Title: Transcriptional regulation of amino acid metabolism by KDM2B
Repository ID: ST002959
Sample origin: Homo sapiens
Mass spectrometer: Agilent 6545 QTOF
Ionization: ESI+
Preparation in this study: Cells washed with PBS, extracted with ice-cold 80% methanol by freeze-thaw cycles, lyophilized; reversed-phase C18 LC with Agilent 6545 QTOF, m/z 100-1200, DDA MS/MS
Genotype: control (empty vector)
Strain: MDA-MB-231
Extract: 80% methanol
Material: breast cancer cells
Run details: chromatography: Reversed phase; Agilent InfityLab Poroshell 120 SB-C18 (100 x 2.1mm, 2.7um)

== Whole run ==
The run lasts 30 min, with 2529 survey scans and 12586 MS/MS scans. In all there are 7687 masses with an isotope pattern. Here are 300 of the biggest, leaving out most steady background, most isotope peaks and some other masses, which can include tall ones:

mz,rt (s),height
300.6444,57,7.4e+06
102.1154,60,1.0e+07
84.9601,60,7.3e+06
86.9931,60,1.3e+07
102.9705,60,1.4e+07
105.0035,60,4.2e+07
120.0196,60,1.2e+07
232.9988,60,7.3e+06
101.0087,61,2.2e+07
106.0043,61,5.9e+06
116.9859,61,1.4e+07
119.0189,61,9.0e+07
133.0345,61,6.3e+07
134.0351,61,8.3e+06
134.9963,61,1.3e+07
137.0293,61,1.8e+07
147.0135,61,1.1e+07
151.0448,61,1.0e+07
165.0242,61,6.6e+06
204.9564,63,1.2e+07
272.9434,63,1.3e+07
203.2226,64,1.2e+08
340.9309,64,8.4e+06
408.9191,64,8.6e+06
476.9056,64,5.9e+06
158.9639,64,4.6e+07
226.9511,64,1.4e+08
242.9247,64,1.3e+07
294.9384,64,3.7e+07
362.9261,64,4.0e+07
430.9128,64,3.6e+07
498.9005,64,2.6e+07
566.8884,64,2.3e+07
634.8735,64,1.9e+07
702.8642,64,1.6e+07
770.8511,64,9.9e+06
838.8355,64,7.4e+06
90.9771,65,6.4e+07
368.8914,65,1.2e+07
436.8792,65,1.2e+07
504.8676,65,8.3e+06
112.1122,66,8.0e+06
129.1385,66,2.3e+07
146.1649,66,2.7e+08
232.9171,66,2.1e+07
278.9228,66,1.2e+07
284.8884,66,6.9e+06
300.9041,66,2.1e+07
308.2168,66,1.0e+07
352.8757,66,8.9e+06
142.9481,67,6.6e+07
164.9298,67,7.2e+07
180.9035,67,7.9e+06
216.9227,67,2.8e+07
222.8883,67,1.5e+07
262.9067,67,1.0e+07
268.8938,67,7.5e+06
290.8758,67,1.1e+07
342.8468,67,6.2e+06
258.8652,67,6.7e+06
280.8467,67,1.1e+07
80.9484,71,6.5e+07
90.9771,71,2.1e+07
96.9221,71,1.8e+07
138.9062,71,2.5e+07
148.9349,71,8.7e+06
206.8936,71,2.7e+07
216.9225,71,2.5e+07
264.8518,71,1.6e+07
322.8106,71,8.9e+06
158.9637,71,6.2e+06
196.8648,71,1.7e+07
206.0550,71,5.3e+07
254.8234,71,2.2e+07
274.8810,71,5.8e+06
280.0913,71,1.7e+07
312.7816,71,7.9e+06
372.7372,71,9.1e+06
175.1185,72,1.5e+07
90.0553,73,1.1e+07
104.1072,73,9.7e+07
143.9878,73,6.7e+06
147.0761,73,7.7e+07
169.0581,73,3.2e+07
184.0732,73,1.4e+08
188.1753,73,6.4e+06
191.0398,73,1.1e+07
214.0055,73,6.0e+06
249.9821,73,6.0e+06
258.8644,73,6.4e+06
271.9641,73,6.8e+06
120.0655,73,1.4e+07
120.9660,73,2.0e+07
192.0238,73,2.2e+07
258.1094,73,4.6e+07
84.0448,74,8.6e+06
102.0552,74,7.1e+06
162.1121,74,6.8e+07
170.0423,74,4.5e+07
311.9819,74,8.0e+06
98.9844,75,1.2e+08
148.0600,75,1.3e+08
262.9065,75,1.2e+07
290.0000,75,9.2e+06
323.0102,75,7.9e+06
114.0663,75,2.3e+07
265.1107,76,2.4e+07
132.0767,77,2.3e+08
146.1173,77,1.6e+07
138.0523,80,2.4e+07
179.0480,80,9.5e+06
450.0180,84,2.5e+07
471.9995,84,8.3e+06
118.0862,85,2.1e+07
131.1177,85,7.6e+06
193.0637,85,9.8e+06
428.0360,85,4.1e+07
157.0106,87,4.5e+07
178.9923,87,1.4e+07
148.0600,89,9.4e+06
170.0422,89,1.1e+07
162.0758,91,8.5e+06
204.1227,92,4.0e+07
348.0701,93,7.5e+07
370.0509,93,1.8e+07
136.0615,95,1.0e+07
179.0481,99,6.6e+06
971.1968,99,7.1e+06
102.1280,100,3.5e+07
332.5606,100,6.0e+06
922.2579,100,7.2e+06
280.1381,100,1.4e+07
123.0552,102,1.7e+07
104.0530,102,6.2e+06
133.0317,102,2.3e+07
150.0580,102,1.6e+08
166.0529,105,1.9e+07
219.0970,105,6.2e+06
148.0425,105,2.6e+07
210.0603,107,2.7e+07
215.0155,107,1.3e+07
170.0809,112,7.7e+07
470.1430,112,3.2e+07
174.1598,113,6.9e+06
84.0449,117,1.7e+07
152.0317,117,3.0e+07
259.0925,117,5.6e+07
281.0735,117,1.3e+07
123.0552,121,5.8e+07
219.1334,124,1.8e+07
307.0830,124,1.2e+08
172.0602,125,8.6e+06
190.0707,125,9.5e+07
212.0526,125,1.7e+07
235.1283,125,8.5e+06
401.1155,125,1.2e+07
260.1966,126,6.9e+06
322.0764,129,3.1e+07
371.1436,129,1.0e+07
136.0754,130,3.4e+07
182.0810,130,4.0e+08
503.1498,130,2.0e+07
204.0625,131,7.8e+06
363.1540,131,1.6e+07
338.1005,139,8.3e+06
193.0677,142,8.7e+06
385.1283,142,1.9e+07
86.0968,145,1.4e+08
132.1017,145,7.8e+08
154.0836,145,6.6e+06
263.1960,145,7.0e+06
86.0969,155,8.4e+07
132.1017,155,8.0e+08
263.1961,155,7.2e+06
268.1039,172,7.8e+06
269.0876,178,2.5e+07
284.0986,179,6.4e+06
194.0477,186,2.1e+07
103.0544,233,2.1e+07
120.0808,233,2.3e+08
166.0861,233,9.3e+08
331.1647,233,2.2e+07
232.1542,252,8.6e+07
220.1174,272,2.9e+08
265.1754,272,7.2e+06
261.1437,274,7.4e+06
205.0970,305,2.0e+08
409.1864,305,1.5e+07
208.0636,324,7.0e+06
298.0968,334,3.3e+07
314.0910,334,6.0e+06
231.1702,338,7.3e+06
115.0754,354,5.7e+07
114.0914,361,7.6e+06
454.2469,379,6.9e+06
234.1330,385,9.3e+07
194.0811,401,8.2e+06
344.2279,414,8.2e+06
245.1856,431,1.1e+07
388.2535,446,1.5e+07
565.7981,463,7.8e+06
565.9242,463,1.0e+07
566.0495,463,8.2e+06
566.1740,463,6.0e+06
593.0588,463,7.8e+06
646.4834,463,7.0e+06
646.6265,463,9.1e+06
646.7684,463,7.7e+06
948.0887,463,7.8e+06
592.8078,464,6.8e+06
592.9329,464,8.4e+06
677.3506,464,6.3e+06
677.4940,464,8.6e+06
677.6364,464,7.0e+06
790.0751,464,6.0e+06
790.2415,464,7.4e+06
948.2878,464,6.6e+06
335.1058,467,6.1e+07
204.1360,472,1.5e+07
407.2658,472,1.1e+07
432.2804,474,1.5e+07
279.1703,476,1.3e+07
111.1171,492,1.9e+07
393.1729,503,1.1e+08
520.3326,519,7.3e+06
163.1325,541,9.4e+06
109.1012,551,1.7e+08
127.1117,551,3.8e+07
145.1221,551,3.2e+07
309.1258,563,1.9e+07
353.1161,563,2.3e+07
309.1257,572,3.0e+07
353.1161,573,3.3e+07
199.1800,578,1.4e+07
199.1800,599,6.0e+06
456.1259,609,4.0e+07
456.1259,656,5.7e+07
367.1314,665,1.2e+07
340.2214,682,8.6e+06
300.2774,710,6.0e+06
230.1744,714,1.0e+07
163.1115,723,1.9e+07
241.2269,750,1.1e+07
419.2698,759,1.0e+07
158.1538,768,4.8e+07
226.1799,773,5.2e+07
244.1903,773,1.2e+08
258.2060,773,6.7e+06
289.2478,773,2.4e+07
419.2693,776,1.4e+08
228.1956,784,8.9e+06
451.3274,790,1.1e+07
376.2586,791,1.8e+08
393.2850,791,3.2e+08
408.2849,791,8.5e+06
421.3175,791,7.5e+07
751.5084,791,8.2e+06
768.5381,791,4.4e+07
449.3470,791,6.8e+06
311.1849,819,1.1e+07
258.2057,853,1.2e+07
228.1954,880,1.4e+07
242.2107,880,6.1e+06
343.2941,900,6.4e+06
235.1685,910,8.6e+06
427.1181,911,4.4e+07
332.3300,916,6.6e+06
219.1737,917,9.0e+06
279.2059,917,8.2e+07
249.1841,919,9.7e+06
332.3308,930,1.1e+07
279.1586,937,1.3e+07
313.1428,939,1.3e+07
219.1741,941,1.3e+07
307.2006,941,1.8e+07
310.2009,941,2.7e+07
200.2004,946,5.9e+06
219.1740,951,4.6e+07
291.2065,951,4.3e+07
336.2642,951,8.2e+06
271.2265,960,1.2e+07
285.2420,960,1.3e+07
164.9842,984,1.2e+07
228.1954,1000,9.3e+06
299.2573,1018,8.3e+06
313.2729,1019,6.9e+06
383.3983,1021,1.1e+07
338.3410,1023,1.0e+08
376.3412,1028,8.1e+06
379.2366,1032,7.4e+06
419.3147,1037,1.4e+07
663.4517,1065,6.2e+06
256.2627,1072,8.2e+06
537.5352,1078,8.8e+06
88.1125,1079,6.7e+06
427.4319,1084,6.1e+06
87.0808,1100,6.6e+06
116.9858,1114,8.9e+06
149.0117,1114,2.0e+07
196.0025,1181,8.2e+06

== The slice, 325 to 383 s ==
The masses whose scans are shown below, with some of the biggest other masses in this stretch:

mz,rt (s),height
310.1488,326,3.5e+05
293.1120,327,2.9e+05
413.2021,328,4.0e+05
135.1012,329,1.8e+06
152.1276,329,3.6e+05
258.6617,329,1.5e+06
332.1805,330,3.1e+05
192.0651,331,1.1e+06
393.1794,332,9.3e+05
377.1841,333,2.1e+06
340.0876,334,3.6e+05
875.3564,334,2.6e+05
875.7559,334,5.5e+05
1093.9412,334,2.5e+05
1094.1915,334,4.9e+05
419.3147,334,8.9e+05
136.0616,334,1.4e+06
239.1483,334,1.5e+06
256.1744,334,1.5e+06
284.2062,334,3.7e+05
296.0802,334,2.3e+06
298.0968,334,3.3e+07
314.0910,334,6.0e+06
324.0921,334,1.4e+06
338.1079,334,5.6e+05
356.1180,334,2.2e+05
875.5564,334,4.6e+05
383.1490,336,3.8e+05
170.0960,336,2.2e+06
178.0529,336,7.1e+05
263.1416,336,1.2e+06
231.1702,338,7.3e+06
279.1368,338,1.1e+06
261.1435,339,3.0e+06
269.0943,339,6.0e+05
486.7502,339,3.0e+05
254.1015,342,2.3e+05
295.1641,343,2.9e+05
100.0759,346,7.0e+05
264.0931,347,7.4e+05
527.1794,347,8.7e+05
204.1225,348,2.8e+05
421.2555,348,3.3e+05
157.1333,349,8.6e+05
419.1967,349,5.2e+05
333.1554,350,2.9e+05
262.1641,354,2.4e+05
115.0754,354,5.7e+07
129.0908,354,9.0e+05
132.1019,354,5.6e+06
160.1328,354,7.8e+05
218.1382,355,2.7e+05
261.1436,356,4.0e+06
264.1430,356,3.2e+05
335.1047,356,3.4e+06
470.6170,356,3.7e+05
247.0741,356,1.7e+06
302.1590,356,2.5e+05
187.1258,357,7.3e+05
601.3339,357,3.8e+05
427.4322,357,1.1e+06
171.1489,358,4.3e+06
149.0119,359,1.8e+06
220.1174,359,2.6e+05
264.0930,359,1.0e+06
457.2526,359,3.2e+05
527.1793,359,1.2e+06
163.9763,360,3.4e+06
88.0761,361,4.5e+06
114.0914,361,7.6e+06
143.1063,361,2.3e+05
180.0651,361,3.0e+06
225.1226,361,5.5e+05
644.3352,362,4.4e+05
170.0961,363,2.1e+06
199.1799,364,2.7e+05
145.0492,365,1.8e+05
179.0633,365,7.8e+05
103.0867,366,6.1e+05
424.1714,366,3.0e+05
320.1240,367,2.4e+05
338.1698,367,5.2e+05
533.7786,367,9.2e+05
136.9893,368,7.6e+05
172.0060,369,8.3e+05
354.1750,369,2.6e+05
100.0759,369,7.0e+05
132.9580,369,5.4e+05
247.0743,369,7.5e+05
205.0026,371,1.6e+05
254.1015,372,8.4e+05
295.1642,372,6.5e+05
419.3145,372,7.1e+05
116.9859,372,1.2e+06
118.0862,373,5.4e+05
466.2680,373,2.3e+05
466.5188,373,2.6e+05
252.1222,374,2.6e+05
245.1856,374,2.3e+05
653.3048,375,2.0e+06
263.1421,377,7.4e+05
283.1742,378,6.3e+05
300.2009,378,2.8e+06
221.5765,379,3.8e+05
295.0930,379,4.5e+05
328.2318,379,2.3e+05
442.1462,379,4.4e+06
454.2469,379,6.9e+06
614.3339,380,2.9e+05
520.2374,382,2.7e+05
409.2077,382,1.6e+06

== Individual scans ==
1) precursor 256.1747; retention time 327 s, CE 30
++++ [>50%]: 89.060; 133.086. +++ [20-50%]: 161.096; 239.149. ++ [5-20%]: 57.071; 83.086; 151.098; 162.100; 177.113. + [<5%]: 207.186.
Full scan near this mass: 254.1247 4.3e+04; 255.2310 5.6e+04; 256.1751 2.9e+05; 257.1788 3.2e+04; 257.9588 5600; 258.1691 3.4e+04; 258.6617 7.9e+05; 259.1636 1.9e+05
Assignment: Tentatively pentaethylene glycol, OCCOCCOCCOCCOCCO (C10H22O6, [M+NH4]+). (p = 0.66). Class: Organooxygen compounds.
Chance of each structure for C10H22O6 [M+NH4]+: pentaethylene glycol, OCCOCCOCCOCCOCCO, p=0.66; none of these, p=0.34
Annotated peaks: m/z 57.071 C4H9+; m/z 83.086 C6H11+; m/z 89.060 C4H9O2+; m/z 133.086 C6H13O3+; m/z 151.098 C6H15O4+; m/z 177.113 C8H17O4+; m/z 239.149 C10H23O6+ (NH3 lost)

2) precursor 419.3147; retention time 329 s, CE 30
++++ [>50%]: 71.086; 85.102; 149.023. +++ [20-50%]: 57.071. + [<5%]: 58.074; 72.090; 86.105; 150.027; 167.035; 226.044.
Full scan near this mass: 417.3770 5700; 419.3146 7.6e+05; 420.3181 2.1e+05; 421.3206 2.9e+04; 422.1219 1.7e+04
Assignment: Small ions: 85.102 C6H13+, 71.086 C5H11+. Formula: undetermined. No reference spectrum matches.

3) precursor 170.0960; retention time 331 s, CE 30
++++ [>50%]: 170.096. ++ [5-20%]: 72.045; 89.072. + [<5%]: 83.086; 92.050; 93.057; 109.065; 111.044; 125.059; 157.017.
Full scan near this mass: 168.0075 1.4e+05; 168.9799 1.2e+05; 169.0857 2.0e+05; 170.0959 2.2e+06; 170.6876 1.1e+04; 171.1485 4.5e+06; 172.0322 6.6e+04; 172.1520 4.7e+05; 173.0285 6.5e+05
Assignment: Ion formula C12H12N+; adduct and structure open.

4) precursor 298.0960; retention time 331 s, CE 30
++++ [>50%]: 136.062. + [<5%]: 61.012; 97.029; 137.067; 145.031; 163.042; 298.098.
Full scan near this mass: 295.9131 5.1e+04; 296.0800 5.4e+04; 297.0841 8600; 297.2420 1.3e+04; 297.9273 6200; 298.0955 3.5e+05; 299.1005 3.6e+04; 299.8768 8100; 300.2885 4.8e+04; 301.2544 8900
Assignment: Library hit: 5'-methylthioadenosine; C11H15N5O3S; [M+H]+; OC1C(O)C(CSC)OC1n1cnc2c(N)ncnc21.
Annotated peaks: m/z 61.012 C2H5S+; m/z 97.029 C5H5O2+; m/z 136.062 C5H6N5+ protonated adenine; m/z 145.031 C6H9O2S+; m/z 298.098 precursor

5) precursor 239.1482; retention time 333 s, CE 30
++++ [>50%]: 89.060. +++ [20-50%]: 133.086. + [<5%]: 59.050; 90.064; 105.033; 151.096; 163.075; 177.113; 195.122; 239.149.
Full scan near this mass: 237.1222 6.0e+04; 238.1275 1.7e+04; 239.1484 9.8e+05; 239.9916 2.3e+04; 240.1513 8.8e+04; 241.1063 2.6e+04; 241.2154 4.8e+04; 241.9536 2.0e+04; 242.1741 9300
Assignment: Comes out with scan 1, and together they fit one molecule, C10H22O6, as [M+NH4]+ there and [M+H]+ here. The ion is then C10H23O6+.
Annotated peaks: m/z 89.060 C4H9O2+; m/z 133.086 C6H13O3+; m/z 239.149 precursor

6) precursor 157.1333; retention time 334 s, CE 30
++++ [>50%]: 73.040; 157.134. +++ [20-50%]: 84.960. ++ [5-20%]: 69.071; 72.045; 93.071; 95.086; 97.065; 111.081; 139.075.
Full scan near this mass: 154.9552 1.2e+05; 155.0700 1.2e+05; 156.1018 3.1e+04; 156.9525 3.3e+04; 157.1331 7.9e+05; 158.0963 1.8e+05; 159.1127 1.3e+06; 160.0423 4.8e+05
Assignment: Likely formula C8H16N2O ([M+H]+, ion C8H17N2O+). (p = 0.79).
Annotated peaks: m/z 69.071 C5H9+ (C3H8N2O lost); m/z 72.045 C3H6NO+ (C5H11N lost); m/z 73.040 C2H5N2O+ (C6H12 lost); m/z 93.071 C7H9+; m/z 95.086 C7H11+ (CH6N2O lost); m/z 97.065 C6H9O+ (C2H8N2 lost); m/z 111.081 C7H11O+ (CH6N2 lost); m/z 157.134 precursor

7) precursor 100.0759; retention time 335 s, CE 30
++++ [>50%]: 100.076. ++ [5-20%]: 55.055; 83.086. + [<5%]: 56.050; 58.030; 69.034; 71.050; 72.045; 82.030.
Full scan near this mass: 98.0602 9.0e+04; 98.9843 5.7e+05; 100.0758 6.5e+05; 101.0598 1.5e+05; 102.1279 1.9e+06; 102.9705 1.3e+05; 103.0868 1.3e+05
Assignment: Neutral losses: C2H4 to 72.045, CH5N to 69.034, C3H6 to 58.030, CH3NO to 55.055. Small ions: 72.045 C3H6NO+, 71.050 C4H7O+, 69.034 C4H5O+, 56.050 C3H6N+. Formula: undetermined. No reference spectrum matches.

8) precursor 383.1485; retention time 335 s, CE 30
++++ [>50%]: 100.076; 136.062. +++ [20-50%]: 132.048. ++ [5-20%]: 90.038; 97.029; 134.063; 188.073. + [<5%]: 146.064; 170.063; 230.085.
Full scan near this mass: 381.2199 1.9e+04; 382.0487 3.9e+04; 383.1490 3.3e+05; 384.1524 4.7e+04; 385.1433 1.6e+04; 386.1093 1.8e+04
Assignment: Likely formula C15H22N6O4S ([M+H]+, ion C15H23N6O4S+). (p = 1.00).
Chance of each structure for C15H22N6O4S [M+H]+: CC(=O)NCCCSCC1OC(n2cnc3c(N)ncnc32)C(O)C1O (in silico), p=0.22; none of these, p=0.78
Annotated peaks: m/z 90.038 C3H8NS+; m/z 97.029 C5H5O2+; m/z 100.076 C5H10NO+; m/z 132.048 C5H10NOS+; m/z 134.063 C5H12NOS+; m/z 136.062 C5H6N5+; m/z 230.085 C10H16NO3S+

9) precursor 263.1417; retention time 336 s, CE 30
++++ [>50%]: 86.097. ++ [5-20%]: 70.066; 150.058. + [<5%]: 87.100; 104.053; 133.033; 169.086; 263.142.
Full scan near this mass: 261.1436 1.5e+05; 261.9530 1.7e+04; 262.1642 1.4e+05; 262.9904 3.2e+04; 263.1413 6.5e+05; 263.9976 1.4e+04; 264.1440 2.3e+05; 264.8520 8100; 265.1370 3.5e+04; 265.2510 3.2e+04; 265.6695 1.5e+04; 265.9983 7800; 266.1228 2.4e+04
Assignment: Level 2: H-Ile-Met-OH | C11H22N2O3S | [M+H]+ | CSCCC(NC(=O)C(N)C(C)CC)C(=O)O The isomer Leu-met (CSCCC(NC(=O)C(N)CC(C)C)C(=O)O) fits about as well.
Annotated peaks: m/z 70.066 C4H8N+; m/z 86.097 C5H12N+; m/z 104.053 C4H10NS+; m/z 133.033 C5H9O2S+; m/z 150.058 C5H12NO2S+; m/z 263.142 precursor

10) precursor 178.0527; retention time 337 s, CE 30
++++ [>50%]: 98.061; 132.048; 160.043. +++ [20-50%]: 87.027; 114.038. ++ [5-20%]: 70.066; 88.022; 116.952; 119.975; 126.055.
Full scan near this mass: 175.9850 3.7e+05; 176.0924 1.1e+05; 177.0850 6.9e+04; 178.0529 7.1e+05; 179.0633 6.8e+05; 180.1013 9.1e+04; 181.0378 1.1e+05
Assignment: Likely formula C6H11NO3S ([M+H]+, ion C6H12NO3S+). (p = 0.99).
Annotated peaks: m/z 70.066 C4H8N+; m/z 87.027 C4H7S+ (C2H5NO3 lost); m/z 88.022 C3H6NS+ (C3H6O3 lost); m/z 98.061 C5H8NO+ (CH4O2S lost); m/z 114.038 C5H8NS+ (CH2O2 + H2O lost); m/z 119.975 C2H2NO3S+ (C4H10 lost); m/z 126.055 C6H8NO2+; m/z 132.048 C5H10NOS+ (CH2O2 lost); m/z 160.043 C6H10NO2S+ (H2O lost)

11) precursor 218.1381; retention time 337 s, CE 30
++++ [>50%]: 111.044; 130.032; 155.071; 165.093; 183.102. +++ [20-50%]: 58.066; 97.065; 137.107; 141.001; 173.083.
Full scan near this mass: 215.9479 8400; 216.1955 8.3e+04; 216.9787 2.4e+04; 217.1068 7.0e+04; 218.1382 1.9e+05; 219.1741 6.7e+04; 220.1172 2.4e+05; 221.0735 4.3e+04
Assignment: Ion formula C10H20NO4+; adduct and structure open. (p = 0.99).
Annotated peaks: m/z 97.065 C6H9O+; m/z 111.044 C6H7O2+; m/z 155.071 C8H11O3+; m/z 183.102 C10H15O3+ (H2O + NH3 lost)

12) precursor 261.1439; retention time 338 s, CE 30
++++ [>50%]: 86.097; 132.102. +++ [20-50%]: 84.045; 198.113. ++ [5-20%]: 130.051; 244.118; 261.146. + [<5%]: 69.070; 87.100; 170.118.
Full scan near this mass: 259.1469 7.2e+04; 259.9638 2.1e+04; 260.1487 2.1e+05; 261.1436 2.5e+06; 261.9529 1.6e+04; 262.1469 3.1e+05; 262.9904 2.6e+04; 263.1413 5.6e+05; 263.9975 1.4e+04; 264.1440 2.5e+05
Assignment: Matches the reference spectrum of gamma-Glutamylleucine. Formula C11H20N2O5, ion [M+H]+, structure N(=C(O)CCC(N)C(=O)O)C(CC(C)C)C(=O)O. Stereochemistry is not determined.
Annotated peaks: m/z 84.045 C4H6NO+; m/z 86.097 C5H12N+; m/z 130.051 C5H8NO3+; m/z 132.102 C6H14NO2+; m/z 170.118 C9H16NO2+ (C2H5NO3 lost); m/z 198.113 C10H16NO3+ (CH5NO2 lost); m/z 244.118 C11H18NO5+ (NH3 lost); m/z 261.146 precursor

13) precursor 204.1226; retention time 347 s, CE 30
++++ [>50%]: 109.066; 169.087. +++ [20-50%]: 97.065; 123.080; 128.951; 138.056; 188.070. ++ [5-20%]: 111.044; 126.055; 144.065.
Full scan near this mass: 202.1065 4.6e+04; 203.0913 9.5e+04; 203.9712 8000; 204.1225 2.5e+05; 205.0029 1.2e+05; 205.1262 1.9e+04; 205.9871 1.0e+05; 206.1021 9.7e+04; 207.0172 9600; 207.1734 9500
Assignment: Ion formula C9H18NO4+; adduct and structure open. (p = 1.00).
Annotated peaks: m/z 97.065 C6H9O+; m/z 109.066 C7H9O+; m/z 111.044 C6H7O2+; m/z 123.080 C8H11O+; m/z 169.087 C9H13O3+ (H2O + NH3 lost)

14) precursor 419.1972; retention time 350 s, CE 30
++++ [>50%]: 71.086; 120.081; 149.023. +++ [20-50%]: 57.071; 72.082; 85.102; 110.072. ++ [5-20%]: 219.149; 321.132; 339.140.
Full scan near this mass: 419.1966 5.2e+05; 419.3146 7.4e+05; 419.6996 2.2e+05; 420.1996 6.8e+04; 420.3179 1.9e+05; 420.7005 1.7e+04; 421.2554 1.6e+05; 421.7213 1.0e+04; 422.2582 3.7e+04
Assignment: Small ions: 120.081 C8H10N+, 110.072 C5H8N3+, 85.102 C6H13+, 71.086 C5H11+. Formula: undetermined. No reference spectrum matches. The spectrum may be mixed.

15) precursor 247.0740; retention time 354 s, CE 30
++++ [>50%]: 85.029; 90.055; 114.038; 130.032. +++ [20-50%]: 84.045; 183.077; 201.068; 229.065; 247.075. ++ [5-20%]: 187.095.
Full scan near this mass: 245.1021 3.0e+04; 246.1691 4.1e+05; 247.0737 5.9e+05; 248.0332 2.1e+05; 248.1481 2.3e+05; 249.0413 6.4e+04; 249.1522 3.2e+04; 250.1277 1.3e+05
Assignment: Ion formula C9H15N2O4S+; adduct and structure open. (p = 0.96).
Annotated peaks: m/z 84.045 C4H6NO+; m/z 85.029 C4H5O2+; m/z 90.055 C3H8NO2+; m/z 114.038 C5H8NS+; m/z 130.032 C5H8NOS+; m/z 183.077 C8H11N2O3+ (CH4OS lost); m/z 229.065 C9H13N2O3S+ (H2O lost); m/z 247.075 precursor

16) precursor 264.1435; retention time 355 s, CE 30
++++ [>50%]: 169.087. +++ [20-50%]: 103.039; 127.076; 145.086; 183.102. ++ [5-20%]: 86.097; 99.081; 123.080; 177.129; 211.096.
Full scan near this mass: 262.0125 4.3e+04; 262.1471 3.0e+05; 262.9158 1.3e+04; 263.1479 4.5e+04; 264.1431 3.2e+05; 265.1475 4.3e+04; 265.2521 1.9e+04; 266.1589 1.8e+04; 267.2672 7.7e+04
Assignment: Likely formula C11H18O6 ([M+NH4]+, ion C11H22NO6+). (p = 0.96).
Annotated peaks: m/z 99.081 C6H11O+; m/z 103.039 C4H7O3+; m/z 123.080 C8H11O+; m/z 127.076 C7H11O2+; m/z 145.086 C7H13O3+; m/z 169.087 C9H13O3+; m/z 183.102 C10H15O3+

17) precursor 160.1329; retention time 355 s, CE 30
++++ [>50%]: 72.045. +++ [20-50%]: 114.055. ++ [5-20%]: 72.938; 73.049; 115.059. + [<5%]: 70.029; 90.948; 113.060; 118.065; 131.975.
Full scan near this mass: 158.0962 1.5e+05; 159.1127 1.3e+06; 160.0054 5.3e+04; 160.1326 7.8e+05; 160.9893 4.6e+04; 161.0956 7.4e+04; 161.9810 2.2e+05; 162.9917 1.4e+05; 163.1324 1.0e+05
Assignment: Ion formula C8H18NO2+; adduct and structure open. (p = 0.96).
Annotated peaks: m/z 72.045 C3H6NO+ (C5H12O lost)

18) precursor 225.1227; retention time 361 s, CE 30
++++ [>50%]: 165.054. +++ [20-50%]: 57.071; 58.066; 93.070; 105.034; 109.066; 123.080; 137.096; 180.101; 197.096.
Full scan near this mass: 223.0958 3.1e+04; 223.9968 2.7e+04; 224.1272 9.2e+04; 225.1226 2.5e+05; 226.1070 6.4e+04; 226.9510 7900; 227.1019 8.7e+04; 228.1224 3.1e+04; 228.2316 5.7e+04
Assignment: Ion formula C11H17N2O3+; adduct and structure open. (p = 0.99).
Annotated peaks: m/z 57.071 C4H9+; m/z 58.066 C3H8N+; m/z 93.070 C7H9+; m/z 105.034 C7H5O+; m/z 109.066 C7H9O+; m/z 123.080 C8H11O+; m/z 137.096 C9H13O+ (C2H4N2O2 lost); m/z 165.054 C9H9O3+ (C2H8N2 lost)

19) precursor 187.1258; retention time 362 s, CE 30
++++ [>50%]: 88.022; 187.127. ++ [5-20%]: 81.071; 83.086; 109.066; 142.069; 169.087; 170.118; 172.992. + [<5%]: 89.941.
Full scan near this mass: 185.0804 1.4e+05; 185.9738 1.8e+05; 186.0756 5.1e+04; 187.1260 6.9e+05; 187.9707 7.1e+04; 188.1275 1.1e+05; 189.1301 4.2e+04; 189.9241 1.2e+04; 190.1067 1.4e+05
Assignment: Likely formula C9H18N2S ([M+H]+, ion C9H19N2S+). (p = 0.72).
Chance of each structure for C9H18N2S [M+H]+: 3-cyclohexyl-1,1-dimethylthiourea, CN(C)C(=S)NC1CCCCC1, p=0.45; none of these, p=0.55
Annotated peaks: m/z 81.071 C6H9+; m/z 83.086 C6H11+; m/z 88.022 C3H6NS+ (C6H13N lost); m/z 142.069 C7H12NS+ (C2H7N lost); m/z 187.127 precursor

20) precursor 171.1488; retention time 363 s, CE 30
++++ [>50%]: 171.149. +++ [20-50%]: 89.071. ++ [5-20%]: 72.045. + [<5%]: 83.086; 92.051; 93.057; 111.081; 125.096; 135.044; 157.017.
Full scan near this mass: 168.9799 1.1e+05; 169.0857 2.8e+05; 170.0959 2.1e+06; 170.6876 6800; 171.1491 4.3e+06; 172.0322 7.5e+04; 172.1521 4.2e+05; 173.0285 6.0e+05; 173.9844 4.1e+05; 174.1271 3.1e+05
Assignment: Tentatively 3-Cyclohexyl-1,1-dimethylurea, CN(C)C(=O)NC1CCCCC1 (C9H18N2O, [M+H]+). (p = 0.65).
Chance of each structure for C9H18N2O [M+H]+: 3-Cyclohexyl-1,1-dimethylurea, CN(C)C(=O)NC1CCCCC1, p=0.65; none of these, p=0.35
Annotated peaks: m/z 72.045 C3H6NO+ (C6H13N lost); m/z 83.086 C6H11+ (C3H8N2O lost); m/z 89.071 C3H9N2O+ (C6H10 lost); m/z 111.081 C7H11O+ (C2H8N2 lost); m/z 171.149 precursor

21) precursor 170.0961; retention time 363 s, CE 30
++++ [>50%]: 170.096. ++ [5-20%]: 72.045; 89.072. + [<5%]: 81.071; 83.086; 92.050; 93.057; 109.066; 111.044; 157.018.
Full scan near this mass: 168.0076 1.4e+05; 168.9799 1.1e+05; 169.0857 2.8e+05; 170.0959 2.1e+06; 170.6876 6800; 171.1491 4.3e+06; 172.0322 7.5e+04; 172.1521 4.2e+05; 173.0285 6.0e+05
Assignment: Ion formula C12H12N+; adduct and structure open.

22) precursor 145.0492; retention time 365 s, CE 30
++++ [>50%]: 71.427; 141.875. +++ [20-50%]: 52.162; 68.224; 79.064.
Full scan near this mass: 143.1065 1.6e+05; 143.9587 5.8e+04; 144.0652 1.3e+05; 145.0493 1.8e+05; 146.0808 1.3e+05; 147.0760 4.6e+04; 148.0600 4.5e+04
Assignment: Ion formula C6H9O4+; adduct and structure open. A better scan would help confirm this. Some main peaks are unassigned, so the spectrum may be mixed.

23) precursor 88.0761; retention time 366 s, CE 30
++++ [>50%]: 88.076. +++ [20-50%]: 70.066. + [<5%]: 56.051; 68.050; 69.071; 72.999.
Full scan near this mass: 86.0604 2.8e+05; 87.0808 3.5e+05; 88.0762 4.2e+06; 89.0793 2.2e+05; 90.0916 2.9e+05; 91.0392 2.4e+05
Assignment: Ion formula C4H10NO+; adduct and structure open. (p = 0.92).
Chance of each structure: Diethanolamine, OCCNCCO as [M+H-H2O]+, p=0.28; 1,2-dimethylaziridin-2-ol, CN1CC1(C)O as [M+H]+, p=0.05; 2-(1-Aziridinyl)ethanol, OCCN1CC1 as [M+H]+, p=0.04; none of these, p=0.63
Annotated peaks: m/z 70.066 C4H8N+ (H2O lost); m/z 88.076 precursor

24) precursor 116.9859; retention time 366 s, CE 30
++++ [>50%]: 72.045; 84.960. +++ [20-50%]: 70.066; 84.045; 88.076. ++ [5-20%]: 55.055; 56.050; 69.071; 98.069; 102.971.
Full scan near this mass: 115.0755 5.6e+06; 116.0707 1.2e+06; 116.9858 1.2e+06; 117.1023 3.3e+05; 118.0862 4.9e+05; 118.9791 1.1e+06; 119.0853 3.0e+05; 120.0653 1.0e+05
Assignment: Neutral losses: CH4O to 84.960. Formula: undetermined. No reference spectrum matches.

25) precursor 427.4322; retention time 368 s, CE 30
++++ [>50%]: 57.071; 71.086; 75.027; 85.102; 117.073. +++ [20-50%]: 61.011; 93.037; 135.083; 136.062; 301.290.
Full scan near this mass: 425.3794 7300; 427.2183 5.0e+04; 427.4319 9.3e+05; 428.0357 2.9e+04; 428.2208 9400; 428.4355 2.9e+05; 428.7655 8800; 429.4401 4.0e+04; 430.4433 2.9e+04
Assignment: Small ions: 136.062 C5H6N5+, 85.102 C6H13+, 71.086 C5H11+. Formula: undetermined. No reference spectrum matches.

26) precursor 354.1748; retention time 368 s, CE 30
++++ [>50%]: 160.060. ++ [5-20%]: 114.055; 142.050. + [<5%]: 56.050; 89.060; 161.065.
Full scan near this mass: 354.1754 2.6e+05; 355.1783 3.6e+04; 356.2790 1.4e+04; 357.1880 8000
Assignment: Tentatively O=C(O)COCC(=O)NCCOCCOCCOCCOCCO (C14H27NO9, [M+H]+). (p = 0.51).
Chance of each structure for C14H27NO9 [M+H]+: O=C(O)COCC(=O)NCCOCCOCCOCCOCCO, p=0.51; none of these, p=0.49
Annotated peaks: m/z 114.055 C5H8NO2+; m/z 142.050 C6H8NO3+; m/z 160.060 C6H10NO4+

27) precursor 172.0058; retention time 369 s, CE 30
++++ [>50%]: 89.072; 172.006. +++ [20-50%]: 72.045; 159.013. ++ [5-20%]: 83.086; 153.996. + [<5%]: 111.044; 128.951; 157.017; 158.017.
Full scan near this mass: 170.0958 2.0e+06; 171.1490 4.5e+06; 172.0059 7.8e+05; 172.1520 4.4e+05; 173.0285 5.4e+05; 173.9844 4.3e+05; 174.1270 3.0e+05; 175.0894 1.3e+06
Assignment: Ion formula probably C6H6NO3S+. The call may need more than this one scan.

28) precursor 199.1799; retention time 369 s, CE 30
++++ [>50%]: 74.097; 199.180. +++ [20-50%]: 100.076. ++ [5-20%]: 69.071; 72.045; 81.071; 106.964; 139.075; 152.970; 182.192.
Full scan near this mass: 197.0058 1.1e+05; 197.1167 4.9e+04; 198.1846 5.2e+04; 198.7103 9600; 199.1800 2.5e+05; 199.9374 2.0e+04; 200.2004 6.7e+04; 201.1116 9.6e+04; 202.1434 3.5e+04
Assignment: Likely formula C11H22N2O ([M+H]+, ion C11H23N2O+). (p = 0.89).
Chance of each structure for C11H22N2O [M+H]+: 3-cyclohexyl-1,1-diethylurea, CCN(CC)C(=O)NC1CCCCC1, p=0.16; none of these, p=0.84
Annotated peaks: m/z 69.071 C5H9+; m/z 72.045 C3H6NO+; m/z 74.097 C4H12N+; m/z 81.071 C6H9+; m/z 100.076 C5H10NO+ (C6H13N lost); m/z 199.180 precursor

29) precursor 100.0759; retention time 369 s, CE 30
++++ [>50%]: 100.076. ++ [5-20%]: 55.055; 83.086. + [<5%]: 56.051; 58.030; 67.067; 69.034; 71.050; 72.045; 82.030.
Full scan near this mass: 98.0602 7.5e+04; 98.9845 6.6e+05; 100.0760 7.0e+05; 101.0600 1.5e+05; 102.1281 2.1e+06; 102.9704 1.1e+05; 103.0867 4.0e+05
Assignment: Neutral losses: C2H4 to 72.045, CH5N to 69.034, C3H6 to 58.030, CH3NO to 55.055. Small ions: 72.045 C3H6NO+, 71.050 C4H7O+, 69.034 C4H5O+. Formula: undetermined. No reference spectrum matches.

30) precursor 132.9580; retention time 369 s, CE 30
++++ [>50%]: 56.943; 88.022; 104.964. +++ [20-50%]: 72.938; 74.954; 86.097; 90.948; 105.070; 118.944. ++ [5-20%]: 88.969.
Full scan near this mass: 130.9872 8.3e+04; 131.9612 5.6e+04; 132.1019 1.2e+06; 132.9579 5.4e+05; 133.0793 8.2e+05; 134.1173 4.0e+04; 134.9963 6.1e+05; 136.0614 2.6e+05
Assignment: Likely inorganic or metal-containing ion. (p = 0.80) The spectrum may be mixed.

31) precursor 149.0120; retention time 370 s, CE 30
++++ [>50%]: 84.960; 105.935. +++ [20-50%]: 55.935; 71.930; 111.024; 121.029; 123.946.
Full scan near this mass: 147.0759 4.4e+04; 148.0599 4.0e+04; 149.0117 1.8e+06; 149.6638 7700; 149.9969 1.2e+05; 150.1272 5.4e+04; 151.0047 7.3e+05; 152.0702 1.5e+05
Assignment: Likely inorganic or metal-containing ion. (p = 0.80)

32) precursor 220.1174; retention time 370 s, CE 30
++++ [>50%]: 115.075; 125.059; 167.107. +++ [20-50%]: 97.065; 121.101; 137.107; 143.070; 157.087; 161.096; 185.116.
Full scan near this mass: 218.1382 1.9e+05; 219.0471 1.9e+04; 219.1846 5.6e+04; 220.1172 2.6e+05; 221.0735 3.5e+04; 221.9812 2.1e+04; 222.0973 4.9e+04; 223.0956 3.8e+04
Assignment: Likely formula C9H14O5 ([M+NH4]+, ion C9H18NO5+). (p = 0.94).
Annotated peaks: m/z 97.065 C6H9O+; m/z 115.075 C6H11O2+; m/z 125.059 C7H9O2+; m/z 143.070 C7H11O3+ (C2H7NO2 lost); m/z 157.087 C8H13O3+ (CH5NO2 lost)

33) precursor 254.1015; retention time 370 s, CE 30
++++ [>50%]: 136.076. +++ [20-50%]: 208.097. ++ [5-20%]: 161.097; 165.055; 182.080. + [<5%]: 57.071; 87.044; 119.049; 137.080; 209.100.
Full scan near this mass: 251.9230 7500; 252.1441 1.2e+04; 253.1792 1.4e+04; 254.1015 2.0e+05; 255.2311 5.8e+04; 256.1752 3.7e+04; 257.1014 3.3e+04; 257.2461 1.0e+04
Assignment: [M+H]+ of C12H15NO5, probably N-Lactoyl-tyrosine (N-Lac-Tyr), CC(O)C(=O)NC(Cc1ccc(O)cc1)C(=O)O. (p = 0.89). Class: Carboxylic acids and derivatives.
Chance of each structure for C12H15NO5 [M+H]+: N-Lactoyl-tyrosine (N-Lac-Tyr), CC(O)C(=O)NC(Cc1ccc(O)cc1)C(=O)O, p=0.89; none of these, p=0.11
Annotated peaks: m/z 136.076 C8H10NO+ tyrosine immonium; m/z 161.097 C11H13O+ (CH3NO4 lost); m/z 165.055 C9H9O3+ (C3H7NO2 lost); m/z 208.097 C11H14NO3+ (CH2O2 lost)

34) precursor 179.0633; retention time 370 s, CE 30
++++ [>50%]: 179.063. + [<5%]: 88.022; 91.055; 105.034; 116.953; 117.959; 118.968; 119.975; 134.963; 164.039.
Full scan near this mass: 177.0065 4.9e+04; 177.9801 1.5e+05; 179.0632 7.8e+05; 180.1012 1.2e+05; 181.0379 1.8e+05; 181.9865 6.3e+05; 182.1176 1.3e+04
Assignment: Likely inorganic or metal-containing ion. A better scan would help confirm this. (p = 0.78)

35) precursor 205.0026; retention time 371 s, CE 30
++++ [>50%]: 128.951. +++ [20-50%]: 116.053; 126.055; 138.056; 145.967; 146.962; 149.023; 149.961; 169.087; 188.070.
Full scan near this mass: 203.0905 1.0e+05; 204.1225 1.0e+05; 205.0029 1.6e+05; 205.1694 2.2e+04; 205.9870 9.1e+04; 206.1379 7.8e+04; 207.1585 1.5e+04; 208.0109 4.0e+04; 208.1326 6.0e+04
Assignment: Probably not a sample metabolite as such: iron adduct ion, FeC5H11NO4+. (p = 0.96)

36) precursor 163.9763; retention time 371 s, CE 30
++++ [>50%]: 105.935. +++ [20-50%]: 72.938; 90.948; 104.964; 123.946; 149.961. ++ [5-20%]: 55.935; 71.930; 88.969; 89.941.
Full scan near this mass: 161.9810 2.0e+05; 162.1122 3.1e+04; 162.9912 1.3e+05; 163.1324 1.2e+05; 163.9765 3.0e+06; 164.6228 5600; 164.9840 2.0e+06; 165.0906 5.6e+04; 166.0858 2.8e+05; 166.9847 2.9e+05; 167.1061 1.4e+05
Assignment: Likely inorganic or metal-containing ion. (p = 0.80)

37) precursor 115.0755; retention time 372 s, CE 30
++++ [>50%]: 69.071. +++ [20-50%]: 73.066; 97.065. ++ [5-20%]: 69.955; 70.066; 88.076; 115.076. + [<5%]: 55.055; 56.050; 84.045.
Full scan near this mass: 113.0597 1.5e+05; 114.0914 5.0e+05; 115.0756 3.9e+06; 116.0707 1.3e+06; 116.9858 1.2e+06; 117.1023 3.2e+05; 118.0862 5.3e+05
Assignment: Neutral losses: H2O to 97.065, C2H2O to 73.066, CH2O2 to 69.071. Small ions: 97.065 C6H9O+. Formula: undetermined. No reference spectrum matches.

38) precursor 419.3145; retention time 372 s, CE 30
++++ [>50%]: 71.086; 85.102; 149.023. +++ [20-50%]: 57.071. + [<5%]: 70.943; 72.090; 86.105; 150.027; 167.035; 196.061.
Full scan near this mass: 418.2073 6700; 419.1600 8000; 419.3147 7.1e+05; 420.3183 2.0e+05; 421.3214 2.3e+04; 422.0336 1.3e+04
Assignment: Small ions: 85.102 C6H13+, 71.086 C5H11+. Formula: undetermined. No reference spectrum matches.

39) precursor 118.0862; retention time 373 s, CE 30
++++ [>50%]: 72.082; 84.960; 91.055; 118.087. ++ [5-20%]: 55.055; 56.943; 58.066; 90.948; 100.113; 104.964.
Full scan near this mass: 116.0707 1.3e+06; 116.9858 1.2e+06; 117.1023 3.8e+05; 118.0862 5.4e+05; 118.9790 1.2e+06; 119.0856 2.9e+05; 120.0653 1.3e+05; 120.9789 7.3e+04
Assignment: Ion formula C5H12NO2+; adduct and structure open.

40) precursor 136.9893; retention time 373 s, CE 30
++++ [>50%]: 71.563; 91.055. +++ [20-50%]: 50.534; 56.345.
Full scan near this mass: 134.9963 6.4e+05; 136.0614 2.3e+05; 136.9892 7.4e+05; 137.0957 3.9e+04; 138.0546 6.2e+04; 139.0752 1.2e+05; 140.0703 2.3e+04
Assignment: Probably not a sample metabolite as such: iron adduct ion, FeC2H9O3+. A better scan would help confirm this. (p = 0.95)

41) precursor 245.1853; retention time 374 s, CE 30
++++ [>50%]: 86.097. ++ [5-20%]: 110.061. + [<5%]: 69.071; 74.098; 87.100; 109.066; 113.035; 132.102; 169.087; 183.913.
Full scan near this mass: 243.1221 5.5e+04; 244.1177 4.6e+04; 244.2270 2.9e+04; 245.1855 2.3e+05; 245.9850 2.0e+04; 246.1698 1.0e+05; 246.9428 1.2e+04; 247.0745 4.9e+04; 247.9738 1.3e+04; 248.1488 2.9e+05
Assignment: Likely formula C12H24N2O3 ([M+H]+, ion C12H25N2O3+). (p = 0.97).
Chance of each structure for C12H24N2O3 [M+H]+: Isoleucylisoleucine, CCC(C)C(N)C(=O)NC(C(=O)O)C(C)CC, p=0.06; Leucylleucine, CC(C)CC(N)C(=O)NC(CC(C)C)C(=O)O, p=0.05; H-Leu-Ile-OH, CCC(C)C(NC(=O)C(N)CC(C)C)C(=O)O, p=0.05; H-Ile-Leu-OH, CCC(C)C(N)C(=O)NC(CC(C)C)C(=O)O, p=0.04; none of these, p=0.80
Annotated peaks: m/z 86.097 C5H12N+; m/z 110.061 C6H8NO+

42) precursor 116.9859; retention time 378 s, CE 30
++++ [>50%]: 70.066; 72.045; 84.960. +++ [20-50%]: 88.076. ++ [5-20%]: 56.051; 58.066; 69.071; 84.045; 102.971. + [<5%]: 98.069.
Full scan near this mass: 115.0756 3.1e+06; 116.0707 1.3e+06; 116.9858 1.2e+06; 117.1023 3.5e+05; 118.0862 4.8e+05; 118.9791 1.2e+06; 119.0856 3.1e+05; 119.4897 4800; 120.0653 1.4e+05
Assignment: Neutral losses: CH4O to 84.960. Formula: undetermined. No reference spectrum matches.

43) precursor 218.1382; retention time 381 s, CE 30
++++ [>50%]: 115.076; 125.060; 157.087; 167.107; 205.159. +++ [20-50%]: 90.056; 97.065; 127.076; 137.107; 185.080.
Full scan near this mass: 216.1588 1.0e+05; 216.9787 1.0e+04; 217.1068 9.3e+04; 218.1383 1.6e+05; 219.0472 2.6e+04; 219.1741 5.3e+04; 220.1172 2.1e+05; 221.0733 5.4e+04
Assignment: Ion formula C10H20NO4+; adduct and structure open. (p = 0.97).
Annotated peaks: m/z 97.065 C6H9O+; m/z 115.076 C6H11O2+; m/z 125.060 C7H9O2+; m/z 127.076 C7H11O2+ (C3H9NO2 lost); m/z 157.087 C8H13O3+ (C2H7NO lost)

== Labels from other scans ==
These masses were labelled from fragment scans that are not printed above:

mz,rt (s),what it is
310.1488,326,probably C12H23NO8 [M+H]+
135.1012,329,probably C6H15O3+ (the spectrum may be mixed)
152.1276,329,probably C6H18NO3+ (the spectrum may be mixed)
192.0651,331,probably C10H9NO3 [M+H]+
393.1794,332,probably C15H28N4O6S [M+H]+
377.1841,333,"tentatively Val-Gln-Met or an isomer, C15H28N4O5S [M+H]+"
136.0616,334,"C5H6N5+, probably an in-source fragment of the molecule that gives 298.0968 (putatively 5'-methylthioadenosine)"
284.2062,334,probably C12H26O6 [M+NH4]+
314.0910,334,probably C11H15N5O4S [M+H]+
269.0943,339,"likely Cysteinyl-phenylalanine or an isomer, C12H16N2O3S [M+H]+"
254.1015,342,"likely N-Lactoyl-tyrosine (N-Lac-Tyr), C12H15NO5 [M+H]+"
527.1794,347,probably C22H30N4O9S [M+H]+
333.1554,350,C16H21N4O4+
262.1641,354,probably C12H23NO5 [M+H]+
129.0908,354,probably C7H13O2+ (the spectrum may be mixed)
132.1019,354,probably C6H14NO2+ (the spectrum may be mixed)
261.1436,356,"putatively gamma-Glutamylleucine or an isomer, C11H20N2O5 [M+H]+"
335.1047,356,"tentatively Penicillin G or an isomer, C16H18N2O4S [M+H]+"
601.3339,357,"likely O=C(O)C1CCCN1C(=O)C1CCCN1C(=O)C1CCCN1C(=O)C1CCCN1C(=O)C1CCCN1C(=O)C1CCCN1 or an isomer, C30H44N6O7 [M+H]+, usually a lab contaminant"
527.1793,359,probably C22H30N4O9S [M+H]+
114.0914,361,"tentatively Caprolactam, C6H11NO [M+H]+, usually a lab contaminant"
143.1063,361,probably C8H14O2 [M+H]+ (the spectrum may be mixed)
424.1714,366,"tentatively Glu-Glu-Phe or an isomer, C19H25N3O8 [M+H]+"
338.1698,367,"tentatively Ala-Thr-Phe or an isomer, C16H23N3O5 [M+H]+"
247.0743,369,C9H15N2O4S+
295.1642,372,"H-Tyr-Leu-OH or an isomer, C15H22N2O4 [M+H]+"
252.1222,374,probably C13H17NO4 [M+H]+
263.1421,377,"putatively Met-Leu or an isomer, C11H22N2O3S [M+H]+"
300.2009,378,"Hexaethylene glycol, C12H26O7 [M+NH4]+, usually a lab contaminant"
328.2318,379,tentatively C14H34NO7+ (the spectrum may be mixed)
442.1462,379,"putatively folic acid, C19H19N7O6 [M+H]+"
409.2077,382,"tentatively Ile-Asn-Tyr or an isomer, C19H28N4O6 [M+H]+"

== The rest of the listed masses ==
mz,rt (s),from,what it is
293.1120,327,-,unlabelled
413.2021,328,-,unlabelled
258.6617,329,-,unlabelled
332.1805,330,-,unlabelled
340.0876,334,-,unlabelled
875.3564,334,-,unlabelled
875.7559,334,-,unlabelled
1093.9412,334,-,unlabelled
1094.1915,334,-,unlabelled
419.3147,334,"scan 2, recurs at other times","unlabelled (perhaps background, or a peak's tail)"
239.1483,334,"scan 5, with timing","probably [M+H]+ of the molecule that gives 256.1744 (tentatively pentaethylene glycol), usually a lab contaminant"
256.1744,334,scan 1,"tentatively pentaethylene glycol, C10H22O6 [M+NH4]+, usually a lab contaminant"
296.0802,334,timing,probably [M+H-H2O]+ of the molecule that gives 314.0910 (C11H15N5O4S)
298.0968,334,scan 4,"putatively 5'-methylthioadenosine, C11H15N5O3S [M+H]+"
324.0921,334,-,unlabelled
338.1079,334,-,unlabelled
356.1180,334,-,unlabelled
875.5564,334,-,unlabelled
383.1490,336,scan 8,probably C15H22N6O4S [M+H]+
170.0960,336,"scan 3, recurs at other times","probably C12H12N+ (perhaps background, or a peak's tail)"
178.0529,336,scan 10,probably C6H11NO3S [M+H]+
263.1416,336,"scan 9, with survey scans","probably an isotope peak of 261.1435, and not the ion that its scan alone suggests"
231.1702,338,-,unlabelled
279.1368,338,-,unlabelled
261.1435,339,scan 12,"putatively gamma-Glutamylleucine or an isomer, C11H20N2O5 [M+H]+"
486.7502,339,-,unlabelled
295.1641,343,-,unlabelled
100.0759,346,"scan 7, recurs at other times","unlabelled (perhaps background, or a peak's tail)"
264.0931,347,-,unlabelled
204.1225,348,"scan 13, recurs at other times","C9H18NO4+ (perhaps background, or a peak's tail)"
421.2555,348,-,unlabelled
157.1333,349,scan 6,probably C8H16N2O [M+H]+
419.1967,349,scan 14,unlabelled
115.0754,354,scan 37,unlabelled
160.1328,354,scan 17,C8H18NO2+
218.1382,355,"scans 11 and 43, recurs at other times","C10H20NO4+ (perhaps background, or a peak's tail)"
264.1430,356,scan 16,probably C11H18O6 [M+NH4]+
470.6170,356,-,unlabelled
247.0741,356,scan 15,C9H15N2O4S+
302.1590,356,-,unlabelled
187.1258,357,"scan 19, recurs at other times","probably C9H18N2S [M+H]+ (perhaps background, or a peak's tail)"
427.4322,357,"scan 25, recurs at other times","unlabelled (perhaps background, or a peak's tail)"
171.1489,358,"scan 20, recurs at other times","tentatively 3-Cyclohexyl-1,1-dimethylurea, C9H18N2O [M+H]+ (perhaps background, or a peak's tail)"
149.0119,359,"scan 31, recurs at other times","probably an inorganic or metal-containing ion (perhaps background, or a peak's tail)"
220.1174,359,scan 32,probably C9H14O5 [M+NH4]+
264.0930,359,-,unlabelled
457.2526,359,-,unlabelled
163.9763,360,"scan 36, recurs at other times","probably an inorganic or metal-containing ion (perhaps background, or a peak's tail)"
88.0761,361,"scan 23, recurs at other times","C4H10NO+ (perhaps background, or a peak's tail)"
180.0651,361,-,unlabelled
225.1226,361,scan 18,C11H17N2O3+
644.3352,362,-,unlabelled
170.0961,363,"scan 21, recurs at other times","probably C12H12N+ (perhaps background, or a peak's tail)"
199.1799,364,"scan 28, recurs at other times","probably C11H22N2O [M+H]+ (perhaps background, or a peak's tail)"
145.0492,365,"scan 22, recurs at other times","probably C6H9O4+ (the spectrum may be mixed) (perhaps background, or a peak's tail)"
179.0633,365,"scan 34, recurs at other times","probably an inorganic or metal-containing ion (perhaps background, or a peak's tail)"
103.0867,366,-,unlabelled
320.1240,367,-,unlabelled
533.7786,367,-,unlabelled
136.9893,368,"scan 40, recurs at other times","probably an iron adduct ion (perhaps background, or a peak's tail)"
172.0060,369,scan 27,tentatively C6H6NO3S+
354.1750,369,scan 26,"tentatively O=C(O)COCC(=O)NCCOCCOCCOCCOCCO, C14H27NO9 [M+H]+, usually a lab contaminant"
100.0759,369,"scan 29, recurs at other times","unlabelled (perhaps background, or a peak's tail)"
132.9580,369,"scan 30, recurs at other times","probably an inorganic or metal-containing ion (perhaps background, or a peak's tail)"
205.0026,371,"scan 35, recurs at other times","probably an iron adduct ion (perhaps background, or a peak's tail)"
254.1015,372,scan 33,"likely N-Lactoyl-tyrosine (N-Lac-Tyr), C12H15NO5 [M+H]+"
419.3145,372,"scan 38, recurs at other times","unlabelled (perhaps background, or a peak's tail)"
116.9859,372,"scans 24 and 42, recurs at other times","unlabelled (perhaps background, or a peak's tail)"
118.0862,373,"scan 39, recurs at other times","probably C5H12NO2+ (perhaps background, or a peak's tail)"
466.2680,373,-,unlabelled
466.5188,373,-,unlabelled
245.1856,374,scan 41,probably C12H24N2O3 [M+H]+
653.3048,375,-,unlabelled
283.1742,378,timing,"probably [M+H]+ of the molecule that gives 300.2009 (Hexaethylene glycol), usually a lab contaminant"
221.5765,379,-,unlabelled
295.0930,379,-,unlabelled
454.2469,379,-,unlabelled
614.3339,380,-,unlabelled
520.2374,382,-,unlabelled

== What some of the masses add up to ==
- At 334 s, 2 masses probably come from one molecule, putatively 5'-methylthioadenosine (C11H15N5O3S): 298.0968 [M+H]+ and 136.0616 fragment.
- At 334 s, 2 masses probably come from one molecule, tentatively pentaethylene glycol (C10H22O6), usually a lab contaminant: 256.1744 [M+NH4]+ and 239.1483 [M+H]+.
- At 334 s, 2 masses probably come from one molecule, C11H15N5O4S: 314.0910 [M+H]+ and 296.0802 [M+H-H2O]+.
- At 378 s, 2 masses probably come from one molecule, Hexaethylene glycol (C12H26O7), usually a lab contaminant: 300.2009 [M+NH4]+ and 283.1742 [M+H]+.